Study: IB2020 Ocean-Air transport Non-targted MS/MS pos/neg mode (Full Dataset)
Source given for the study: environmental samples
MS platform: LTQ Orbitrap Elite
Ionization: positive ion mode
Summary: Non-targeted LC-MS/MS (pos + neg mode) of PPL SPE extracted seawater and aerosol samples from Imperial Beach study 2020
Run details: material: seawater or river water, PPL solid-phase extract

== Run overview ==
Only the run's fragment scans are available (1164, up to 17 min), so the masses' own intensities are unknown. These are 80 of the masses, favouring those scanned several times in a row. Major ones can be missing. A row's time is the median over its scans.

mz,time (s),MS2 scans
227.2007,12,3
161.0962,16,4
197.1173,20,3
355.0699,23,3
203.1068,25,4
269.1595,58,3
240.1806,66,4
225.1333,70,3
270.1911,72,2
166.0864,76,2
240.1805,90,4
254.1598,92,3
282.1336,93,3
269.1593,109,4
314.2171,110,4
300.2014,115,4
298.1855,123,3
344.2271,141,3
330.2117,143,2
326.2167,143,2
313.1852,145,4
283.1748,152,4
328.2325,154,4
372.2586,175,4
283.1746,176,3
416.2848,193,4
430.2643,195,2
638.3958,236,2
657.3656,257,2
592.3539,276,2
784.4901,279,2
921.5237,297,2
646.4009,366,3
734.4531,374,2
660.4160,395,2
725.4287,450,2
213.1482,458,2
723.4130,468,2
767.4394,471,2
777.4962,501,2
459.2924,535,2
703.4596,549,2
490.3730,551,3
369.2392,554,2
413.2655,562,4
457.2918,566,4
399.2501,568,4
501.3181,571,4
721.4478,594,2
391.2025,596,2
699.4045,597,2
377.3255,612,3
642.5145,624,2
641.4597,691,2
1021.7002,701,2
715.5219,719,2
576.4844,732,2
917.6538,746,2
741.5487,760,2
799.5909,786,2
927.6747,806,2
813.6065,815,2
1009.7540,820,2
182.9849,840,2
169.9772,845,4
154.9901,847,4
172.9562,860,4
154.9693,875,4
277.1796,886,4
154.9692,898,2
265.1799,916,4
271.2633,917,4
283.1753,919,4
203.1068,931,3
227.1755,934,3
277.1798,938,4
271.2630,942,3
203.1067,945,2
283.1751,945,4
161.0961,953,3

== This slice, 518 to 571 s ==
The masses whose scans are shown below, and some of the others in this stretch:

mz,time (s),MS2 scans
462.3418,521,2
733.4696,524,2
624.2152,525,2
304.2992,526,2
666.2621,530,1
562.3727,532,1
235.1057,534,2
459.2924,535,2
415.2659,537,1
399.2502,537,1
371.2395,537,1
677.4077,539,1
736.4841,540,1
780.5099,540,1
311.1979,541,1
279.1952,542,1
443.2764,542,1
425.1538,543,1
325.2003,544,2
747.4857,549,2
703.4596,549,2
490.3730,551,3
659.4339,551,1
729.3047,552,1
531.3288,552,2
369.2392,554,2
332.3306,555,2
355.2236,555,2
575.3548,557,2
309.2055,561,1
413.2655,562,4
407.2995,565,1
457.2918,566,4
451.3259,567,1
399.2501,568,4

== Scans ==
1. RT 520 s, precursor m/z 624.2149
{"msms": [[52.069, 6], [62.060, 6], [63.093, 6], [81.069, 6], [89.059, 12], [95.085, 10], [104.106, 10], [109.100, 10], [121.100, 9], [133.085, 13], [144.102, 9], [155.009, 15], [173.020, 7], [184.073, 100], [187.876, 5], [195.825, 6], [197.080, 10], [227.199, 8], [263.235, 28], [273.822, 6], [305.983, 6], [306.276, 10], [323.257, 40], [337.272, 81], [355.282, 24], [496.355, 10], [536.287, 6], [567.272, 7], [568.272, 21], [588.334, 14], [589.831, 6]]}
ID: By mass alone: 144.102 C7H14NO2+, 121.100 C9H13+, 109.100 C8H13+, 104.106 C5H14NO+, 95.085 C7H11+, 89.059 C4H9O2+, 81.069 C6H9+, 62.060 C2H8NO+. No confident formula. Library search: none.

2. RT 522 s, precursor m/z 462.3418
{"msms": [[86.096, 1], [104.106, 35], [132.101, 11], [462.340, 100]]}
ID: [M+H]+ of C24H47NO7; a weak lead is LDGCC 14:0, CCCCCCCCCCCCCC(=O)OCC(O)COC(OCC[N+](C)(C)C)C(=O)[O-] or something close to it. (p = 0.63).
Fragment ions:
  104.106 C5H14NO+
  132.101 C6H14NO2+
  462.340 C24H48NO7+ (precursor)

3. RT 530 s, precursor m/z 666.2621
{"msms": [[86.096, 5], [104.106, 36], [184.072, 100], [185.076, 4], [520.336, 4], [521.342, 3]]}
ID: By mass alone: 104.106 C5H14NO+, 86.096 C5H12N+. No confident formula. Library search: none.

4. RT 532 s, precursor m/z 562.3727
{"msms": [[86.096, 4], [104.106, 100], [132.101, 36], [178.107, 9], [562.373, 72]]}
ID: [M+H]+ of C32H51NO7; a weak lead is LDGCC 22:6, CCC=CCC=CCC=CCC=CCC=CCC=CCCC(=O)OCC(O)COC(OCC[N+](C)(C)C)C(=O)[O-] or something close to it. (p = 0.66).
Fragment ions:
  104.106 C5H14NO+
  132.101 C6H14NO2+
  178.107 C7H16NO4+
  562.373 C32H52NO7+ (precursor)

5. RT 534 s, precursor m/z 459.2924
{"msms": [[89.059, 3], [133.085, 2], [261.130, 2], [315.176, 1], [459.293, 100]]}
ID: The ion is C22H44NaO8+. (p = 0.94).
Fragment ions:
  89.059 C4H9O2+
  261.130 C10H22NaO6+
  315.176 C14H28NaO6+
  459.293 C22H44NaO8+ (precursor)
Ranked candidates for C22H44O8 [M+Na]+:
  CCCCCCCCCCOCCOCCOCCOCCOCCOCC(=O)O, p=28%
  something else, p=72%

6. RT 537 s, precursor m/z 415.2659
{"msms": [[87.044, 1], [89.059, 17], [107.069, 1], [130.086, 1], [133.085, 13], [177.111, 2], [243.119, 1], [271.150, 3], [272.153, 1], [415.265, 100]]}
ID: Candidate ion formulas, none certain: C20H40NaO7+, score 0.65. Top candidate: [M+Na]+ of C20H40O7. Under C20H40NaO7+: fragment formulas: 271.150 C12H24NaO5+, 243.119 C10H20NaO5+, 177.111 C8H17O4+, 107.069 C4H11O3+, 89.059 C4H9O2+, 87.044 C4H7O2+. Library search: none.

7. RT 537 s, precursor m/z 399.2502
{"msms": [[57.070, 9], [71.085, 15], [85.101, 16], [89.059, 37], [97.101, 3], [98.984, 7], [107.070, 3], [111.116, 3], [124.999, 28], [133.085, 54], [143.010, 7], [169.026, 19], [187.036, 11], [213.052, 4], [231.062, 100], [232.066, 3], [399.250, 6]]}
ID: [M+H]+ of C18H39O7P; a weak lead is 2-[2-(2-dodecoxyethoxy)ethoxy]ethyl dihydrogen phosphate, CCCCCCCCCCCCOCCOCCOCCOP(=O)(O)O or something close to it. (p = 0.51). Class: Organic phosphoric acids and derivatives.
Fragment ions:
  57.070 C4H9+
  71.085 C5H11+
  85.101 C6H13+
  89.059 C4H9O2+
  98.984 H4O4P+
  124.999 C2H6O4P+
  143.010 C2H8O5P+
  169.026 C4H10O5P+
  187.036 C4H12O6P+
  231.062 C6H16O7P+
  399.250 C18H40O7P+ (precursor)
Ranked candidates for C18H39O7P [M+H]+:
  2-[2-(2-dodecoxyethoxy)ethoxy]ethyl dihydrogen phosphate, CCCCCCCCCCCCOCCOCCOCCOP(=O)(O)O, p=39%
  something else, p=61%

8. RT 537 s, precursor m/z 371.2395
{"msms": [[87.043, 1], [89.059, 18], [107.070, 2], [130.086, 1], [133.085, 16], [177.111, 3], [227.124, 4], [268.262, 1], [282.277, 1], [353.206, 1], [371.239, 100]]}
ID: Tentative composition C18H36NaO6+. (p = 0.51).
Fragment ions:
  87.043 C4H7O2+
  89.059 C4H9O2+
  107.070 C4H11O3+
  177.111 C8H17O4+
  227.124 C10H20NaO4+
  371.239 C18H36NaO6+ (precursor)
Ranked candidates for C18H36O6 [M+Na]+:
  Lauryl glucoside, CCCCCCCCCCCCOC1OC(CO)C(O)C(O)C1O, p=17%
  something else, p=83%

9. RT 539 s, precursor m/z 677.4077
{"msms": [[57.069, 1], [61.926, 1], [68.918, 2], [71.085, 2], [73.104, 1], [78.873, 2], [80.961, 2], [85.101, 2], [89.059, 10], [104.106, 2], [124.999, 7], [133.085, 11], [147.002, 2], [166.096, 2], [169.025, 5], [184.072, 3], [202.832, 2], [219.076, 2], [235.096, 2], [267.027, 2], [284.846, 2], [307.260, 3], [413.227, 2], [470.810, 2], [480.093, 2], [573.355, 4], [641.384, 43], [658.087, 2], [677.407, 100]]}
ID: Mass differences fit 2 H2O to 641.384. By mass alone: 89.059 C4H9O2+. No confident formula. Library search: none.

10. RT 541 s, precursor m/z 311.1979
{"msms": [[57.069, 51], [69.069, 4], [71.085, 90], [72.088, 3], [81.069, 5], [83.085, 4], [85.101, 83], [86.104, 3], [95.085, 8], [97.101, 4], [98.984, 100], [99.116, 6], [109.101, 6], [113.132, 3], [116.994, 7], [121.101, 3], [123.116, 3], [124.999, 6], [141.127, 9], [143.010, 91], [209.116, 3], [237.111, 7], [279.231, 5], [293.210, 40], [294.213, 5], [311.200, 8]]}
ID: C14H32O5P+; most likely C14H31O5P as [M+H]+. No structure assigned. (p = 0.91). Class: Organic phosphoric acids and derivatives.
Fragment ions:
  57.069 C4H9+
  71.085 C5H11+
  81.069 C6H9+
  83.085 C6H11+
  85.101 C6H13+
  95.085 C7H11+
  97.101 C7H13+
  98.984 H4O4P+
  99.116 C7H15+
  109.101 C8H13+
  124.999 C2H6O4P+
  141.127 C9H17O+
  143.010 C2H8O5P+
  311.200 C14H32O5P+ (precursor)

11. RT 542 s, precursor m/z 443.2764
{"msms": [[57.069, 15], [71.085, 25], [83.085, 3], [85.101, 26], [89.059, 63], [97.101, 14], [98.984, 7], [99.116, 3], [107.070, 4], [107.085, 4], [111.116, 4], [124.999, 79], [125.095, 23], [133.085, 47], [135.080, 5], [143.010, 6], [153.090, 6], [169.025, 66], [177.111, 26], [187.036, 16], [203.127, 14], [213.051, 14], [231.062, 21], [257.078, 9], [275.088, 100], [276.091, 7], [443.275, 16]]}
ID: [M+H]+ of C20H43O8P; a weak lead is CCCCCCCCCCCCOCCOCCOCCOCCOP(=O)(O)O or something close to it. (p = 0.64). Class: Organic phosphoric acids and derivatives.
Fragment ions:
  57.069 C4H9+
  71.085 C5H11+
  85.101 C6H13+
  89.059 C4H9O2+
  97.101 C7H13+
  98.984 H4O4P+
  124.999 C2H6O4P+
  125.095 C8H13O+
  135.080 C9H11O+
  143.010 C2H8O5P+
  153.090 C9H13O2+
  169.025 C4H10O5P+
  177.111 C8H17O4+
  187.036 C4H12O6P+
  203.127 C10H19O4+
  213.051 C6H14O6P+
  231.062 C6H16O7P+
  257.078 C8H18O7P+
  275.088 C8H20O8P+
  443.275 C20H44O8P+ (precursor)

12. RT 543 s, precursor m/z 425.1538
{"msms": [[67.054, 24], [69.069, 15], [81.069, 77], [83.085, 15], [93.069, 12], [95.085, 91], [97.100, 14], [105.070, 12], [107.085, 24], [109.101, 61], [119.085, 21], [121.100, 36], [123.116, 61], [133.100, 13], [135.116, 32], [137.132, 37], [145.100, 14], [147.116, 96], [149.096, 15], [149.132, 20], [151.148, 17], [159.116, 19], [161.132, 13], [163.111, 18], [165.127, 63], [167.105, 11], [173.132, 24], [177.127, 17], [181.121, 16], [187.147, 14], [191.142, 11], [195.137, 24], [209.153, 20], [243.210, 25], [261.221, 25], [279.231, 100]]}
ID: By mass alone: 173.132 C13H17+, 165.127 C11H17O+, 163.111 C11H15O+, 161.132 C12H17+, 159.116 C12H15+, 151.148 C11H19+, 149.132 C11H17+, 149.096 C10H13O+, 147.116 C11H15+, 145.100 C11H13+, 137.132 C10H17+, 135.116 C10H15+, 123.116 C9H15+, 121.100 C9H13+, 119.085 C9H11+, 109.101 C8H13+, 107.085 C8H11+, 105.070 C8H9+, 97.100 C7H13+, 95.085 C7H11+, 93.069 C7H9+, 83.085 C6H11+, 81.069 C6H9+, 69.069 C5H9+, 67.054 C5H7+. No confident formula. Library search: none.

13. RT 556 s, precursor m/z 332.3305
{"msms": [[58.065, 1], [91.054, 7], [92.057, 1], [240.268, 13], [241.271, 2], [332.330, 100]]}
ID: Benzyl-dimethyl-tetradecylammonium, CCCCCCCCCCCCCC[N+](C)(C)Cc1ccccc1 or a close isomer (C23H42N, [M]+). (p = 0.96). Class: Benzene and substituted derivatives.
Fragment ions:
  58.065 C3H8N+
  91.054 C7H7+
  240.268 C16H34N+ (C7H8 lost)
  332.330 C23H42N+ (precursor)

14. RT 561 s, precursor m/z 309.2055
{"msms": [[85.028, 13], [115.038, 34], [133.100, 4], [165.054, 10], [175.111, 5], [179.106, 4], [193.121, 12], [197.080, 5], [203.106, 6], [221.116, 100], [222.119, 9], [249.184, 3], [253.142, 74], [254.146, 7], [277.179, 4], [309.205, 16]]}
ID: C18H29O4+; most likely C18H28O4 as [M+H]+. No structure assigned. (p = 0.94).
Fragment ions:
  85.028 C4H5O2+
  115.038 C5H7O3+
  165.054 C9H9O3+
  175.111 C12H15O+
  193.121 C12H17O2+
  197.080 C10H13O4+
  221.116 C13H17O3+ (C5H12O lost)
  253.142 C14H21O4+ (C4H8 lost)
  277.179 C17H25O3+ (CH4O lost)
  309.205 C18H29O4+ (precursor)

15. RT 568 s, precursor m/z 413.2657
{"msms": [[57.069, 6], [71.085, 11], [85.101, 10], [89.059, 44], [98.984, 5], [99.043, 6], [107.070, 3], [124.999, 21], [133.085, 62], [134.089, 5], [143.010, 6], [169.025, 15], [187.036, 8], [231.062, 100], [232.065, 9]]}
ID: [M+H]+ of C19H41O7P; a weak lead is 2-[2-(2-tridecoxyethoxy)ethoxy]ethyl dihydrogen phosphate, CCCCCCCCCCCCCOCCOCCOCCOP(=O)(O)O or something close to it. (p = 0.51). Class: Organic phosphoric acids and derivatives.
Fragment ions:
  57.069 C4H9+
  71.085 C5H11+
  85.101 C6H13+
  89.059 C4H9O2+
  98.984 H4O4P+
  99.043 C5H7O2+
  124.999 C2H6O4P+
  143.010 C2H8O5P+
  169.025 C4H10O5P+
  187.036 C4H12O6P+
  231.062 C6H16O7P+
Ranked candidates for C19H41O7P [M+H]+:
  2-[2-(2-tridecoxyethoxy)ethoxy]ethyl dihydrogen phosphate, CCCCCCCCCCCCCOCCOCCOCCOP(=O)(O)O, p=37%
  CC(C)CCCCCCCCCCOCCOCCOCCOP(=O)(O)O, p=23%
  CCCCCCCCCCCCCOP(=O)(O)OCCOCCOCCO, p=3%
  something else, p=37%

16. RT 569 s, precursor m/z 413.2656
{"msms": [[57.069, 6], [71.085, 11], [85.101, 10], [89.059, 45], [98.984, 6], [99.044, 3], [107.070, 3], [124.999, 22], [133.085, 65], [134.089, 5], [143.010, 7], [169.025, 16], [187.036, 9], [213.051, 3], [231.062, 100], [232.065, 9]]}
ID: [M+H]+ of C19H41O7P; a weak lead is 2-[2-(2-tridecoxyethoxy)ethoxy]ethyl dihydrogen phosphate, CCCCCCCCCCCCCOCCOCCOCCOP(=O)(O)O or something close to it. (p = 0.51). Class: Organic phosphoric acids and derivatives.
Fragment ions:
  57.069 C4H9+
  71.085 C5H11+
  85.101 C6H13+
  89.059 C4H9O2+
  98.984 H4O4P+
  124.999 C2H6O4P+
  143.010 C2H8O5P+
  169.025 C4H10O5P+
  187.036 C4H12O6P+
  231.062 C6H16O7P+
Ranked candidates for C19H41O7P [M+H]+:
  2-[2-(2-tridecoxyethoxy)ethoxy]ethyl dihydrogen phosphate, CCCCCCCCCCCCCOCCOCCOCCOP(=O)(O)O, p=37%
  CC(C)CCCCCCCCCCOCCOCCOCCOP(=O)(O)O, p=23%
  CCCCCCCCCCCCCOP(=O)(O)OCCOCCOCCO, p=3%
  something else, p=37%

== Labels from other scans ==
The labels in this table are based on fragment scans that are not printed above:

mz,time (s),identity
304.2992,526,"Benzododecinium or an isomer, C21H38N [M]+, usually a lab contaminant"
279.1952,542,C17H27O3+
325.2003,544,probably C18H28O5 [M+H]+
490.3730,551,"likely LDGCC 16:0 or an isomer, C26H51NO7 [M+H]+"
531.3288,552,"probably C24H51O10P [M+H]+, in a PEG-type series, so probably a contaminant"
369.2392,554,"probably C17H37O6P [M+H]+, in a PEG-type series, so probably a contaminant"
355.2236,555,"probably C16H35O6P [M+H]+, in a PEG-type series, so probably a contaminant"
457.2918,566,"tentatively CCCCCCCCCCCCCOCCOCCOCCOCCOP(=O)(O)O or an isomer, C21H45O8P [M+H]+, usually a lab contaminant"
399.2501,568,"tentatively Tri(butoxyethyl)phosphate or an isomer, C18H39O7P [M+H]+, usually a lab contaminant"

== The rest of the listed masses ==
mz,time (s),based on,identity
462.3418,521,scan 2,"tentatively LDGCC 14:0 or an isomer, C24H47NO7 [M+H]+"
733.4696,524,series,"probably a PEG-type polymer or detergent, one of a series 44.026 Da apart in neutral mass"
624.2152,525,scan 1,unknown
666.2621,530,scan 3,unknown
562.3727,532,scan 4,"tentatively LDGCC 22:6 or an isomer, C32H51NO7 [M+H]+"
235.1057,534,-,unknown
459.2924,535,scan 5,C22H44NaO8+
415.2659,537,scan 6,unknown
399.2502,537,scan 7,"tentatively 2-[2-(2-dodecoxyethoxy)ethoxy]ethyl dihydrogen phosphate or an isomer, C18H39O7P [M+H]+, usually a lab contaminant"
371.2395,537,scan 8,tentatively C18H36NaO6+
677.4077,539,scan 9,unknown
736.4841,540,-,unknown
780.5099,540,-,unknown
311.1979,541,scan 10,"probably C14H31O5P [M+H]+, in a PEG-type series, so probably a contaminant"
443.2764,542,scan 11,"tentatively CCCCCCCCCCCCOCCOCCOCCOCCOP(=O)(O)O or an isomer, C20H43O8P [M+H]+, usually a lab contaminant"
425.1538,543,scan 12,unknown
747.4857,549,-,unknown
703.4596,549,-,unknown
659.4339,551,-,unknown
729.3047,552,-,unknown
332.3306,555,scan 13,"Benzyl-dimethyl-tetradecylammonium or an isomer, C23H42N [M]+, usually a lab contaminant"
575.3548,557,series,"probably a PEG-type polymer or detergent, one of a series 44.026 Da apart in neutral mass"
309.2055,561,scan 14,probably C18H28O4 [M+H]+
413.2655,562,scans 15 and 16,"tentatively 2-[2-(2-tridecoxyethoxy)ethoxy]ethyl dihydrogen phosphate or an isomer, C19H41O7P [M+H]+, usually a lab contaminant"
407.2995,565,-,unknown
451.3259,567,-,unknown